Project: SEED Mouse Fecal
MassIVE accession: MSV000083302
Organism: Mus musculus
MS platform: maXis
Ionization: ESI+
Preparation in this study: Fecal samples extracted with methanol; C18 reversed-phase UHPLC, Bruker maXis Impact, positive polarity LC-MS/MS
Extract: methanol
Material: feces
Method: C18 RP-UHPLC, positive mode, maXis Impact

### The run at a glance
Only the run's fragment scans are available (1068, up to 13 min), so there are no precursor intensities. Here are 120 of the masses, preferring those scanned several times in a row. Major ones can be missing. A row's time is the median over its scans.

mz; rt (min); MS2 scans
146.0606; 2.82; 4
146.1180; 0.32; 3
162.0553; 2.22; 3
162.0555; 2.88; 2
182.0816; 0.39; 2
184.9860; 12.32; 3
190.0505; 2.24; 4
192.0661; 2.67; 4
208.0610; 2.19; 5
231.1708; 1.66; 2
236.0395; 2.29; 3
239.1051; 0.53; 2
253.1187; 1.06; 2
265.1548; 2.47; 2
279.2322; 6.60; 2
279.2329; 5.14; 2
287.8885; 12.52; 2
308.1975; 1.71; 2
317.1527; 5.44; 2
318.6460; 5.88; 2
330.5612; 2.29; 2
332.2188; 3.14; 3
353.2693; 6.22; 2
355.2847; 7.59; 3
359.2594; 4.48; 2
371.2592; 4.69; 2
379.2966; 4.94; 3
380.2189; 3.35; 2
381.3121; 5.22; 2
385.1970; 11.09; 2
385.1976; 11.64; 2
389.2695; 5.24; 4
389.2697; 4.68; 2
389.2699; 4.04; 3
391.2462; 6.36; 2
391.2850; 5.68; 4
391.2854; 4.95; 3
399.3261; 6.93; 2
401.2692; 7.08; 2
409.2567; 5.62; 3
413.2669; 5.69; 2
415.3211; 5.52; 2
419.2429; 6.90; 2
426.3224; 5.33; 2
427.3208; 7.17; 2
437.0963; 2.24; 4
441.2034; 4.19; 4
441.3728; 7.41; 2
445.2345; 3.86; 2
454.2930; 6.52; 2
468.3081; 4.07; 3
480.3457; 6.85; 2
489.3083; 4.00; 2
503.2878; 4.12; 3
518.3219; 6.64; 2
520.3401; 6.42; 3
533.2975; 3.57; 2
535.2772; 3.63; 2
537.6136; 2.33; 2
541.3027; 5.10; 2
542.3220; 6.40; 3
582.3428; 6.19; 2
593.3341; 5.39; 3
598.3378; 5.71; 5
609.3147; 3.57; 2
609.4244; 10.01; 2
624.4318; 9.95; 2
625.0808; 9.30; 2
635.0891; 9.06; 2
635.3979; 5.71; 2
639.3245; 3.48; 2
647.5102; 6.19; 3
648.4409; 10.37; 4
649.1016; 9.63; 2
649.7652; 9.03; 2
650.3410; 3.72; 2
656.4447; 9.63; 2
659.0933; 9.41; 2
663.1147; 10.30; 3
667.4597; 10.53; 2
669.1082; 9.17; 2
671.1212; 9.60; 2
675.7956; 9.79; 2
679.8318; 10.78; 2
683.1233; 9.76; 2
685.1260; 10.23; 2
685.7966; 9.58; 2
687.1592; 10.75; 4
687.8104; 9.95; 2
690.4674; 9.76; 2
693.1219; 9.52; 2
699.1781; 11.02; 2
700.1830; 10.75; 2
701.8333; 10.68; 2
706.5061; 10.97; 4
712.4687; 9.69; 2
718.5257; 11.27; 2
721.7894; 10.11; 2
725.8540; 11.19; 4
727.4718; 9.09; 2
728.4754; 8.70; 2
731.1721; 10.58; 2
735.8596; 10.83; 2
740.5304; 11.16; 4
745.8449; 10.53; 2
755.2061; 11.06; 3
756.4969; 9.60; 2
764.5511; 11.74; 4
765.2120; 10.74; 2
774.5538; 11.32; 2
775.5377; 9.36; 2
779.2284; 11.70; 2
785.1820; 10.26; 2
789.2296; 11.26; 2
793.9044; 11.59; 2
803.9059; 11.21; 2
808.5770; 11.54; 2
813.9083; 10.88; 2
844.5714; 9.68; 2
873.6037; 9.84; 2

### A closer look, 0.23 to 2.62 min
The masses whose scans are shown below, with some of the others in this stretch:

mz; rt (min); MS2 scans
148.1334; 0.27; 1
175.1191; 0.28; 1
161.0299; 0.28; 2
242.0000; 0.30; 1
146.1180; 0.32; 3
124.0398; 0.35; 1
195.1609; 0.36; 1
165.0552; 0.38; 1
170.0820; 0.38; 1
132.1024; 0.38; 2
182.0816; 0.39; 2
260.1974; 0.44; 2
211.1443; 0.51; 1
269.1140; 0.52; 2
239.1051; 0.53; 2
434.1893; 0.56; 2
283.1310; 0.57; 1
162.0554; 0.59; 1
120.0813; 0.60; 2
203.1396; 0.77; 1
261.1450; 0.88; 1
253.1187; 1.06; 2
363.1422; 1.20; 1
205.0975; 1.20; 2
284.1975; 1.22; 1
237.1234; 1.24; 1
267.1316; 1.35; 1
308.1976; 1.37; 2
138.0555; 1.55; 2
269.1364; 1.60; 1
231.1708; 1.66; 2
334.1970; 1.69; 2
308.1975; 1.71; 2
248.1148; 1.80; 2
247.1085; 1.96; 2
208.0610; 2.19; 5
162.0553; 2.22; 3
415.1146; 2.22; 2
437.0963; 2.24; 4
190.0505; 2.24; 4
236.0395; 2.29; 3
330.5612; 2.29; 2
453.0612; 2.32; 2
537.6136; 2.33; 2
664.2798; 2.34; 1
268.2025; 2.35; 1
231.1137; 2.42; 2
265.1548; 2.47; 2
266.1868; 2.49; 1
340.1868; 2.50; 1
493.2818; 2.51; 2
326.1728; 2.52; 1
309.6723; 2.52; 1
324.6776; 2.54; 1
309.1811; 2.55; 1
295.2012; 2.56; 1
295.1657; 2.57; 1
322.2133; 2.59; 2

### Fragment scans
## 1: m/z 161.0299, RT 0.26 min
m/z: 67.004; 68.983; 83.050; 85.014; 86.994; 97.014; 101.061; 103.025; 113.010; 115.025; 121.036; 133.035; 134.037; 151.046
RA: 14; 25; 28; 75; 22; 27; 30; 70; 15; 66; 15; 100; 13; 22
Neutral losses: CO to 133.035, CH2O2 to 115.025, CH2O2 + H2O to 97.014.

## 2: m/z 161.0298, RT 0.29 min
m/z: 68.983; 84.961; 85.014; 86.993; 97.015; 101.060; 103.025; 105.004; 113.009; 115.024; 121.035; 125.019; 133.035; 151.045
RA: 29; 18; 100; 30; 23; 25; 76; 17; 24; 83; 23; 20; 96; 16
Neutral losses: CO to 133.035, CH2O2 to 115.024.

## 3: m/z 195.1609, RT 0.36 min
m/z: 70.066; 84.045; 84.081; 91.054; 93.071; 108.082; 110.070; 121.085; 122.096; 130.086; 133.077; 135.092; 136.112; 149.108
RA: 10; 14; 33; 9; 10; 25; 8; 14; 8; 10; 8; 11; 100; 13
Ion formula probably C10H19N4+. Confidence 0.88.
Annotated peaks:
149.108 C9H13N2+ loss of CH6N2
136.112 C9H14N+ loss of CH5N3
135.092 C8H11N2+ loss of C2H8N2
108.082 C7H10N+ loss of C3H9N3
91.054 C7H7+
84.081 C5H10N+
70.066 C4H8N+

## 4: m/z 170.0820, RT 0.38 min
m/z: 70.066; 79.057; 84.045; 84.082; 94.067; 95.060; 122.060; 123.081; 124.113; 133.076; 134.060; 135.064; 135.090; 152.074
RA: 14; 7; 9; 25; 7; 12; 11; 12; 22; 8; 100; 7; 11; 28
Ion C8H12NO3+, likely [M+H]+ of C8H11NO3; structure open. Confidence 0.78.
Annotated peaks:
134.060 C8H8NO+ loss of 2 H2O
122.060 C7H8NO+ loss of CH4O2
84.082 C5H10N+ loss of C3H2O3
84.045 C4H6NO+ loss of C4H6O2
70.066 C4H8N+
Candidates for C8H11NO3 [M+H]+, with the chance of each:
pyridoxine, Cc1ncc(CO)c(CO)c1O, p=0.34
something else, p=0.66

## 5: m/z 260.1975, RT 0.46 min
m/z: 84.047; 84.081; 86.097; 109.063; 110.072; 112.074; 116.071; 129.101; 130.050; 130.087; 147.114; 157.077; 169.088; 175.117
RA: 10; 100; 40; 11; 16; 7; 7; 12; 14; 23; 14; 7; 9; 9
Ion C12H26N3O3+, likely [M+H]+ of C12H25N3O3; structure open. Confidence 0.73.
Annotated peaks:
147.114 C6H15N2O2+
130.087 C6H12NO2+
130.050 C5H8NO3+
116.071 C5H10NO2+
110.072 C5H8N3+
109.063 C5H7N3+•
86.097 C5H12N+
84.081 C5H10N+

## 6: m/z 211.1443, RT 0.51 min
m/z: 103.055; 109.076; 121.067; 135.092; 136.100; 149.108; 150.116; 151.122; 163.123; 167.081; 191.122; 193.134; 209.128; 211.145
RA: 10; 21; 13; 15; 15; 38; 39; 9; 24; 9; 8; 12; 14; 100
Ion C11H19N2O2+, likely [M+H]+ of C11H18N2O2; structure open. Confidence 0.89.
Annotated peaks:
211.145 C11H19N2O2+ (precursor)
193.134 C11H17N2O+ loss of H2O
167.081 C8H11N2O2+ loss of C3H8
163.123 C10H15N2+ loss of CH4O2
150.116 C9H14N2+•
149.108 C9H13N2+ loss of C2H6O2
136.100 C8H12N2+•
135.092 C8H11N2+ loss of C3H8O2
109.076 C6H9N2+
103.055 C8H7+

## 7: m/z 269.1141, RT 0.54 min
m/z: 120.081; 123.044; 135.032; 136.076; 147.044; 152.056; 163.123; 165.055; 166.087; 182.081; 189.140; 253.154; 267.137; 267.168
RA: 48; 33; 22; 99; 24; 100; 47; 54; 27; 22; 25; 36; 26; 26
Tentatively Ser-Tyr, NC(CO)C(=O)NC(Cc1ccc(O)cc1)C(=O)O or a related isomer (C12H16N2O5, [M+H]+). Confidence 0.59.
Annotated peaks:
182.081 C9H12NO3+ loss of C3H5NO2
166.087 C9H12NO2+
165.055 C9H9O3+
163.123 C10H15N2+
152.056 C4H10NO5+
147.044 C9H7O2+
136.076 C8H10NO+
135.032 C7H5NO2+•
123.044 C7H7O2+
120.081 C8H10N+
Candidates for C12H16N2O5 [M+H]+, with the chance of each:
Ser-Tyr, NC(CO)C(=O)NC(Cc1ccc(O)cc1)C(=O)O, p=0.47
something else, p=0.53

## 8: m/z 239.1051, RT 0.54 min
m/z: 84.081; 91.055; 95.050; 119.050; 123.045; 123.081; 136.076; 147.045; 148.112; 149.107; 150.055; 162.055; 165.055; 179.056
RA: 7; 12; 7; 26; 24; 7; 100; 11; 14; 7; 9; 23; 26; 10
Tentatively Gly-Tyr, NCC(=O)NC(Cc1ccc(O)cc1)C(=O)O or a related isomer (C11H14N2O4, [M+H]+). Confidence 0.64.
Annotated peaks:
165.055 C9H9O3+ loss of C2H6N2O
150.055 C8H8NO2+ loss of C3H7NO2
149.107 C9H13N2+ loss of C2H2O4
148.112 C10H14N+ loss of CHNO4
147.045 C9H7O2+ loss of C2H8N2O2
136.076 C8H10NO+
123.081 C8H11O+
123.045 C7H7O2+
119.050 C8H7O+
95.050 C6H7O+
91.055 C7H7+
84.081 C5H10N+

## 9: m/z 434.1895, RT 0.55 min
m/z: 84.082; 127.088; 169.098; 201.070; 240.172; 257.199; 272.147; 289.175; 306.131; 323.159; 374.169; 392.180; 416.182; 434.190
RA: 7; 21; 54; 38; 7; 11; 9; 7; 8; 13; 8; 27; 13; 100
Ion C17H32N5O4S2+, likely [M+H]+ of C17H31N5O4S2; structure open. This scan alone may not settle the call. Confidence 0.81.
Annotated peaks:
434.190 C17H32N5O4S2+ (precursor)
416.182 C17H30N5O3S2+ loss of H2O
392.180 C15H30N5O3S2+ loss of C2H2O
374.169 C15H28N5O2S2+ loss of C2H4O2
323.159 C12H27N4O2S2+
306.131 C12H24N3O2S2+
257.199 C12H25N4O2+
240.172 C12H22N3O2+
169.098 C8H13N2O2+
127.088 C6H11N2O+
84.082 C5H10N+

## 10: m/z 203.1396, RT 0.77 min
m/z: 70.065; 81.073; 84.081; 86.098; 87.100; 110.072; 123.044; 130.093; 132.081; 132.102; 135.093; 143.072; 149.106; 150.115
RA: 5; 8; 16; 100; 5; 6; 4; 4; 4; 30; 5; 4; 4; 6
Tentatively Ala-Leu, CC(C)CC(NC(=O)C(C)N)C(=O)O or a related isomer (C9H18N2O3, [M+H]+). Confidence 0.51.
Annotated peaks:
143.072 C7H11O3+ loss of C2H8N2
135.093 C8H11N2+
132.102 C6H14NO2+ loss of C3H5NO
132.081 C9H10N+
86.098 C5H12N+
84.081 C5H10N+
70.065 C4H8N+

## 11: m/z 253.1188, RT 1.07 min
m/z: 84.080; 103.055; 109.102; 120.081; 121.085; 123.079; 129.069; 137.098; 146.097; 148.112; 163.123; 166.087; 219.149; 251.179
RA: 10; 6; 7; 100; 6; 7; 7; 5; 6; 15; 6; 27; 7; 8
Ion C12H17N2O4+, likely [M+H]+ of C12H16N2O4; structure open. Confidence 0.80. Class: Carboxylic acids and derivatives.
Annotated peaks:
166.087 C9H12NO2+ loss of C3H5NO2
146.097 C10H12N+
120.081 C8H10N+
109.102 C8H13+
103.055 C8H7+
84.080 C5H10N+
Candidates for C12H16N2O4 [M+H]+, with the chance of each:
Ser-phe, NC(CO)C(=O)NC(Cc1ccccc1)C(=O)O, p=0.15
H-Phe-Ser-OH, NC(Cc1ccccc1)C(=O)NC(CO)C(=O)O, p=0.04
something else, p=0.81

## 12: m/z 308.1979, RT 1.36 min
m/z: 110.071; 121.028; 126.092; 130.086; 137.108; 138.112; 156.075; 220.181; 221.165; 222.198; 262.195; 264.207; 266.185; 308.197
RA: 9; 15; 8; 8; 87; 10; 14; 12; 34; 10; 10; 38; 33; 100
Ion formula probably C16H26N3O3+. This scan alone may not settle the call. Confidence 0.70.
Annotated peaks:
308.197 C16H26N3O3+ (precursor)
264.207 C15H26N3O+ loss of CO2
222.198 C13H24N3+ loss of C3H2O3
221.165 C13H21N2O+ loss of C3H5NO2
220.181 C13H22N3+ loss of C3H4O3
137.108 C8H13N2+
130.086 C6H12NO2+
126.092 C7H12NO+
121.028 C7H5O2+

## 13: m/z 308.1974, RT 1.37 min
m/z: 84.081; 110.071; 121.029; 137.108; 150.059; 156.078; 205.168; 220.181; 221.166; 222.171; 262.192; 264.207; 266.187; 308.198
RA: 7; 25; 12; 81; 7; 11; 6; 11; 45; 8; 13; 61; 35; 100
Ion C16H26N3O3+, likely [M+H]+ of C16H25N3O3; structure open. This scan alone may not settle the call. Confidence 0.74.
Annotated peaks:
308.198 C16H26N3O3+ (precursor)
266.187 C14H24N3O2+ loss of C2H2O
264.207 C15H26N3O+ loss of CO2
262.192 C15H24N3O+ loss of CH2O2
221.166 C13H21N2O+ loss of C3H5NO2
220.181 C13H22N3+ loss of C3H4O3
156.078 C6H10N3O2+
137.108 C8H13N2+
121.029 C7H5O2+
110.071 C5H8N3+
84.081 C5H10N+

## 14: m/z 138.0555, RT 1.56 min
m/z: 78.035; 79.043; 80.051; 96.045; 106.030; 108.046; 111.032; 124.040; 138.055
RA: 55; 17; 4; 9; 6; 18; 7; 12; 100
Composition C7H8NO2+; not identified further. Confidence 1.00. Class: Pyridines and derivatives.
Annotated peaks:
138.055 C7H8NO2+ (precursor)
124.040 C6H6NO2+ loss of CH2
111.032 C5H5NO2+•
108.046 C6H6NO+ loss of CH2O
106.030 C6H4NO+ loss of CH4O
96.045 C5H6NO+ loss of C2H2O
79.043 C5H5N+•

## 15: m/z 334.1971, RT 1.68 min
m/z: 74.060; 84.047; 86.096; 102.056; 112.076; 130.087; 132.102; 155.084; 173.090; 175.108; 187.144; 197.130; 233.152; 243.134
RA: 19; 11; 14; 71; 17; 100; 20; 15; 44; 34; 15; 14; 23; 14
Neutral losses: C3H9NO2 to 243.134. Fragments with one fitting formula: 102.056 C4H8NO2+, 86.096 C5H12N+, 74.060 C3H8NO+.

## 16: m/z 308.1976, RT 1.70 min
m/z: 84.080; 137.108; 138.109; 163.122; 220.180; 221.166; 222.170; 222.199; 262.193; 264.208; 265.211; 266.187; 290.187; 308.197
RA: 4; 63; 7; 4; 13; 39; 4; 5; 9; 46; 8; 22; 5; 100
Ion C16H26N3O3+, likely [M+H]+ of C16H25N3O3; structure open. Confidence 0.76. Class: Carboxylic acids and derivatives. This scan alone may not settle the call.
Annotated peaks:
308.197 C16H26N3O3+ (precursor)
290.187 C16H24N3O2+ loss of H2O
266.187 C14H24N3O2+ loss of C2H2O
264.208 C15H26N3O+ loss of CO2
262.193 C15H24N3O+ loss of CH2O2
221.166 C13H21N2O+ loss of C3H5NO2
220.180 C13H22N3+ loss of C3H4O3
137.108 C8H13N2+

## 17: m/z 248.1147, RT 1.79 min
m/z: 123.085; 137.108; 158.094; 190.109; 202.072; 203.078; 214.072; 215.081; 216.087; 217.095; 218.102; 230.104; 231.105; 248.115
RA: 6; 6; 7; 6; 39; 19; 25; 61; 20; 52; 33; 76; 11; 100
Ion C11H14N5O2+, likely [M+H]+ of C11H13N5O2; structure open. This scan alone may not settle the call. Confidence 0.79.
Annotated peaks:
248.115 C11H14N5O2+ (precursor)
230.104 C11H12N5O+ loss of H2O
215.081 C10H9N5O+•
202.072 C9H8N5O+ loss of C2H6O
190.109 C9H12N5+ loss of C2H2O2
137.108 C8H13N2+
Candidates for C11H13N5O2 [M+H]+, with the chance of each:
CC(CO)c1cn2c3nc[nH]c3c(=O)n(C)c2n1 (in silico), p=0.11
something else, p=0.89

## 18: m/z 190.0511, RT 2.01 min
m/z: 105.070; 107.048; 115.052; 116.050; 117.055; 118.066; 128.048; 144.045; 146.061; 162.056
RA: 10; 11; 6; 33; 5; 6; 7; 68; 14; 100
[M+H]+ of C10H7NO3; best candidate, uncertain: Kynurenic acid, O=C(O)c1cc(=O)c2ccccc2[nH]1. Confidence 0.68.
Annotated peaks:
162.056 C9H8NO2+ loss of CO
146.061 C9H8NO+ loss of CO2
144.045 C9H6NO+ loss of CH2O2
118.066 C8H8N+ loss of C2O3
116.050 C8H6N+ loss of C2H2O3
Candidates for C10H7NO3 [M+H]+, with the chance of each:
Kynurenic acid, O=C(O)c1cc(=O)c2ccccc2[nH]1, p=0.68
8-hydroxy-2-quinolinecarboxylic acid, O=C(O)c1ccc2cccc(O)c2n1, p=0.05
something else, p=0.27

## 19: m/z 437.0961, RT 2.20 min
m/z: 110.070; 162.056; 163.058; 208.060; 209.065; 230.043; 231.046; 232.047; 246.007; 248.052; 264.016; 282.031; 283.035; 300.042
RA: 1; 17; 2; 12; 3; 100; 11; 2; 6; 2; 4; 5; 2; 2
Ion formula probably C20H18N2NaO8+. Confidence 0.87.
Annotated peaks:
264.016 C11H6NO7+
230.043 C10H9NNaO4+
208.060 C10H10NO4+
162.056 C9H8NO2+

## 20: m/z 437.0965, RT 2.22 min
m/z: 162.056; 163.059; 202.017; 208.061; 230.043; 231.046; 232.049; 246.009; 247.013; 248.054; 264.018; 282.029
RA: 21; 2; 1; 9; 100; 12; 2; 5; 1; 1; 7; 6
Ion formula probably C20H18N2NaO8+. Confidence 0.87.
Annotated peaks:
230.043 C10H9NNaO4+
208.061 C10H10NO4+
162.056 C9H8NO2+

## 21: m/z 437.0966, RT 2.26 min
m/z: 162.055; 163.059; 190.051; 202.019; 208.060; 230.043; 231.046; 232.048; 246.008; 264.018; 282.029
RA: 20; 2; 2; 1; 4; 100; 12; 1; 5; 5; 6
Ion formula probably C20H18N2NaO8+. Confidence 0.87.
Annotated peaks:
230.043 C10H9NNaO4+
208.060 C10H10NO4+
162.055 C9H8NO2+

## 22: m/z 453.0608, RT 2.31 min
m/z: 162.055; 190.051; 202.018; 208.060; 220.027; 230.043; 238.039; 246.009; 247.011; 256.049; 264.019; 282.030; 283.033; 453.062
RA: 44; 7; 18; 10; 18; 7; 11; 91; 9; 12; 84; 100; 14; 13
Tentative formulas, best first: C18H17N2O10S+, score 0.47.

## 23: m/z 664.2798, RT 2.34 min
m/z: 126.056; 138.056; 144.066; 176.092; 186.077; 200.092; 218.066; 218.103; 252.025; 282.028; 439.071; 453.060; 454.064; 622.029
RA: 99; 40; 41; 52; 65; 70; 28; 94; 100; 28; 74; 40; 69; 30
Fragments with one fitting formula: 144.066 C6H10NO3+, 138.056 C7H8NO2+, 126.056 C6H8NO2+.

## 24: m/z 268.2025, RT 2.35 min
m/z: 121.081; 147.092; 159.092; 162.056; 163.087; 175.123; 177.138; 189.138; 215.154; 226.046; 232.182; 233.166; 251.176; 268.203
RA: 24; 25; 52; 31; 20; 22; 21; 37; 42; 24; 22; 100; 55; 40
Ion C14H26N3O2+, likely [M+H]+ of C14H25N3O2; structure open. Confidence 0.83.
Annotated peaks:
268.203 C14H26N3O2+ (precursor)
251.176 C14H23N2O2+ loss of NH3
233.166 C14H21N2O+ loss of H2O + NH3
232.182 C14H22N3+ loss of 2 H2O
215.154 C14H19N2+ loss of 2 H2O + NH3
189.138 C12H17N2+
175.123 C11H15N2+
147.092 C9H11N2+

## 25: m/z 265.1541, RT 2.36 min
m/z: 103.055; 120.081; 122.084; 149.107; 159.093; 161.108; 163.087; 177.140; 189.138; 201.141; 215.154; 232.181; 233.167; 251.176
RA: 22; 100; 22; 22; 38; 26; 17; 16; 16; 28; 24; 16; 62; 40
Ion C14H21N2O3+, likely [M+H]+ of C14H20N2O3; structure open. This scan alone may not settle the call. Confidence 0.87.
Annotated peaks:
189.138 C12H17N2+ loss of C2H4O3
177.140 C11H17N2+ loss of C3H4O3
163.087 C9H11N2O+
161.108 C10H13N2+
159.093 C10H11N2+
149.107 C9H13N2+
120.081 C8H10N+
103.055 C8H7+
Candidates for C14H20N2O3 [M+H]+, with the chance of each:
Phenylalanylvaline, CC(C)C(NC(=O)C(N)Cc1ccccc1)C(=O)O, p=0.11
something else, p=0.89

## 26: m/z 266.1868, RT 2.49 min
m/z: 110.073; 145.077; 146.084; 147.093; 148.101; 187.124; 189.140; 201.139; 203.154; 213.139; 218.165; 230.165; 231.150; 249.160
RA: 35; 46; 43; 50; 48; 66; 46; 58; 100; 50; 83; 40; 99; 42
Ion formula probably C14H24N3O2+. Confidence 0.56.
Annotated peaks:
249.160 C14H21N2O2+ loss of NH3
231.150 C14H19N2O+ loss of H2O + NH3
230.165 C14H20N3+ loss of 2 H2O
213.139 C14H17N2+ loss of 2 H2O + NH3
203.154 C13H19N2+ loss of CH5NO2
201.139 C13H17N2+
189.140 C12H17N2+ loss of C2H7NO2
187.124 C12H15N2+
148.101 C9H12N2+•
147.093 C9H11N2+
146.084 C9H10N2+•
145.077 C9H9N2+

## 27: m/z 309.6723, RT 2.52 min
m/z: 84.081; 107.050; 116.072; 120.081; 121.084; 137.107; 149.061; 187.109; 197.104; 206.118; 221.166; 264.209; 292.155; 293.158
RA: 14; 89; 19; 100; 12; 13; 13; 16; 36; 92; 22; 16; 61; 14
Fragments with one fitting formula: 107.050 C7H7O+, 84.081 C5H10N+.

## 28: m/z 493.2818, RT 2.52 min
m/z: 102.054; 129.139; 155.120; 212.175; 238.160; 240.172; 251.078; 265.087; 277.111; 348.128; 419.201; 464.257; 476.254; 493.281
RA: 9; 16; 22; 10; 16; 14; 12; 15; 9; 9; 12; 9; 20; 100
Composition C28H37N4O4+; not identified further. This scan alone may not settle the call. Confidence 0.95.
Annotated peaks:
493.281 C28H37N4O4+ (precursor)
476.254 C28H34N3O4+ loss of NH3
464.257 C27H34N3O4+ loss of CH3N
265.087 C17H13O3+
251.078 C10H11N4O4+
240.172 C12H22N3O2+
238.160 C17H20N+
129.139 C7H17N2+

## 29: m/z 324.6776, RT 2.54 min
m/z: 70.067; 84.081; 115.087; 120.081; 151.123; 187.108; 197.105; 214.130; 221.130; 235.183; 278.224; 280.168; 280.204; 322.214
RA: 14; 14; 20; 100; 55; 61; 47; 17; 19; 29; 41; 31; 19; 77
Fragments with one fitting formula: 120.081 C8H10N+, 115.087 C5H11N2O+, 84.081 C5H10N+. Often a marker: 120.081 (phenylalanine immonium); isomers are possible.

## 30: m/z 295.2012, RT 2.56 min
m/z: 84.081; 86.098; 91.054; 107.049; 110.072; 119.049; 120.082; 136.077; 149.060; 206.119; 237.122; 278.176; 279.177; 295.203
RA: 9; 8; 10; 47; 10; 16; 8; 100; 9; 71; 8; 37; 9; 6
Ion formula probably C16H27N2O3+. This scan alone may not settle the call. Confidence 0.85.
Annotated peaks:
295.203 C16H27N2O3+ (precursor)
278.176 C16H24NO3+ loss of NH3
206.119 C12H16NO2+ loss of C4H11NO
149.060 C9H9O2+
136.077 C8H10NO+
119.049 C8H7O+
107.049 C7H7O+
91.054 C7H7+
84.081 C5H10N+

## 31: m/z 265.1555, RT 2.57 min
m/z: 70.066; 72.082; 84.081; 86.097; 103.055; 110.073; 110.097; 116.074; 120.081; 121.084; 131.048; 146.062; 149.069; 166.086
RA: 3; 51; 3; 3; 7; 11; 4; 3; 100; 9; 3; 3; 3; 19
Ion C14H21N2O3+, likely [M+H]+ of C14H20N2O3; structure open. Confidence 0.96.
Annotated peaks:
166.086 C9H12NO2+ loss of C5H9NO
120.081 C8H10N+
103.055 C8H7+
72.082 C4H10N+
Candidates for C14H20N2O3 [M+H]+, with the chance of each:
Valylphenylalanine, CC(C)C(N)C(=O)NC(Cc1ccccc1)C(=O)O, p=0.10
something else, p=0.90

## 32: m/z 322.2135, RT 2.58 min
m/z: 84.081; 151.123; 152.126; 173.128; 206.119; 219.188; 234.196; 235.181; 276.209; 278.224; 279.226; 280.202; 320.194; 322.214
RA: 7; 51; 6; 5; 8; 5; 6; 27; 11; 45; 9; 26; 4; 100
Ion formula probably C17H28N3O3+. This scan alone may not settle the call. Confidence 0.85.
Annotated peaks:
322.214 C17H28N3O3+ (precursor)
280.202 C15H26N3O2+ loss of C2H2O
278.224 C16H28N3O+ loss of CO2
276.209 C16H26N3O+ loss of CH2O2
235.181 C14H23N2O+ loss of C3H5NO2
234.196 C14H24N3+ loss of C3H4O3
206.119 C12H16NO2+
151.123 C9H15N2+
84.081 C5H10N+

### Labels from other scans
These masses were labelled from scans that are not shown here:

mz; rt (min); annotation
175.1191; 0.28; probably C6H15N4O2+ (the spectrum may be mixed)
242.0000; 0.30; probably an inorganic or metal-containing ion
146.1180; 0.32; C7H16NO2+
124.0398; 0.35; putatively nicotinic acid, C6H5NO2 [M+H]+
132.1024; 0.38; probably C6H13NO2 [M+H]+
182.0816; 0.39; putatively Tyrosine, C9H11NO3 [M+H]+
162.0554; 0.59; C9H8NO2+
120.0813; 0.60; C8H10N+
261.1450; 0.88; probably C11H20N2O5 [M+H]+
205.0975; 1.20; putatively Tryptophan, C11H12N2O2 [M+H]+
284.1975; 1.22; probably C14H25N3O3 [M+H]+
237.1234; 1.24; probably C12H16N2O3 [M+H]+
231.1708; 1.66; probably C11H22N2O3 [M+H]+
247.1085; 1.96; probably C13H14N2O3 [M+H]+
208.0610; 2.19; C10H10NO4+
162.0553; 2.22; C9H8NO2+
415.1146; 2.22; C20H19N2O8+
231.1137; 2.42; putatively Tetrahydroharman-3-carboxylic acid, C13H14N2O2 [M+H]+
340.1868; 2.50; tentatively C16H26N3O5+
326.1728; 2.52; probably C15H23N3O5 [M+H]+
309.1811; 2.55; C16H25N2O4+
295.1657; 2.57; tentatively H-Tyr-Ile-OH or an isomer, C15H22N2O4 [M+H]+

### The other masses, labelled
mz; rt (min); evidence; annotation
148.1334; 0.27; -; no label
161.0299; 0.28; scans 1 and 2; no label
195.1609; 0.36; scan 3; tentatively C10H19N4+
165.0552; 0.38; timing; probably [M+H-NH3]+ of the molecule that gives 182.0816 (putatively Tyrosine)
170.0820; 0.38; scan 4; probably C8H11NO3 [M+H]+
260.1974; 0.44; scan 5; probably C12H25N3O3 [M+H]+
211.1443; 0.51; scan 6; probably C11H18N2O2 [M+H]+
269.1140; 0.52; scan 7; tentatively Ser-Tyr or an isomer, C12H16N2O5 [M+H]+
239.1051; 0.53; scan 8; tentatively Gly-Tyr or an isomer, C11H14N2O4 [M+H]+
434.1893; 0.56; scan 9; probably C17H31N5O4S2 [M+H]+
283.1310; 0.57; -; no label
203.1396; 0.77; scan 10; tentatively Ala-Leu or an isomer, C9H18N2O3 [M+H]+
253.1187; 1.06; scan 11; probably C12H16N2O4 [M+H]+
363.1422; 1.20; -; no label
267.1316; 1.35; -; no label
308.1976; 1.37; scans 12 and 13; probably C16H25N3O3 [M+H]+
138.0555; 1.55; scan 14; C7H8NO2+
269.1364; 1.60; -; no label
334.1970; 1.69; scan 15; no label
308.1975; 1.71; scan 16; probably C16H25N3O3 [M+H]+
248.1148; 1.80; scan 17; probably C11H13N5O2 [M+H]+
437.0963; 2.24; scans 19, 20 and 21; tentatively C20H18N2NaO8+
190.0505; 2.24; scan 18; tentatively Kynurenic acid, C10H7NO3 [M+H]+
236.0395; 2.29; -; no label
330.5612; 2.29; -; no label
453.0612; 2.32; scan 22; no label
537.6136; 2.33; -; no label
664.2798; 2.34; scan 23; no label
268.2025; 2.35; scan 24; probably C14H25N3O2 [M+H]+
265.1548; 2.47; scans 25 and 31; probably C14H20N2O3 [M+H]+
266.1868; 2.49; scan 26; tentatively C14H24N3O2+
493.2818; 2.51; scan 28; probably C28H37N4O4+
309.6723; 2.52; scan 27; no label
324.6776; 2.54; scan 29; no label
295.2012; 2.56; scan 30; tentatively C16H27N2O3+
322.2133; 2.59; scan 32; tentatively C17H28N3O3+

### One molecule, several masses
- At 0.39 min, 2 masses probably come from one molecule, putatively Tyrosine (C9H11NO3): 182.0816 [M+H]+ and 165.0552 [M+H-NH3]+.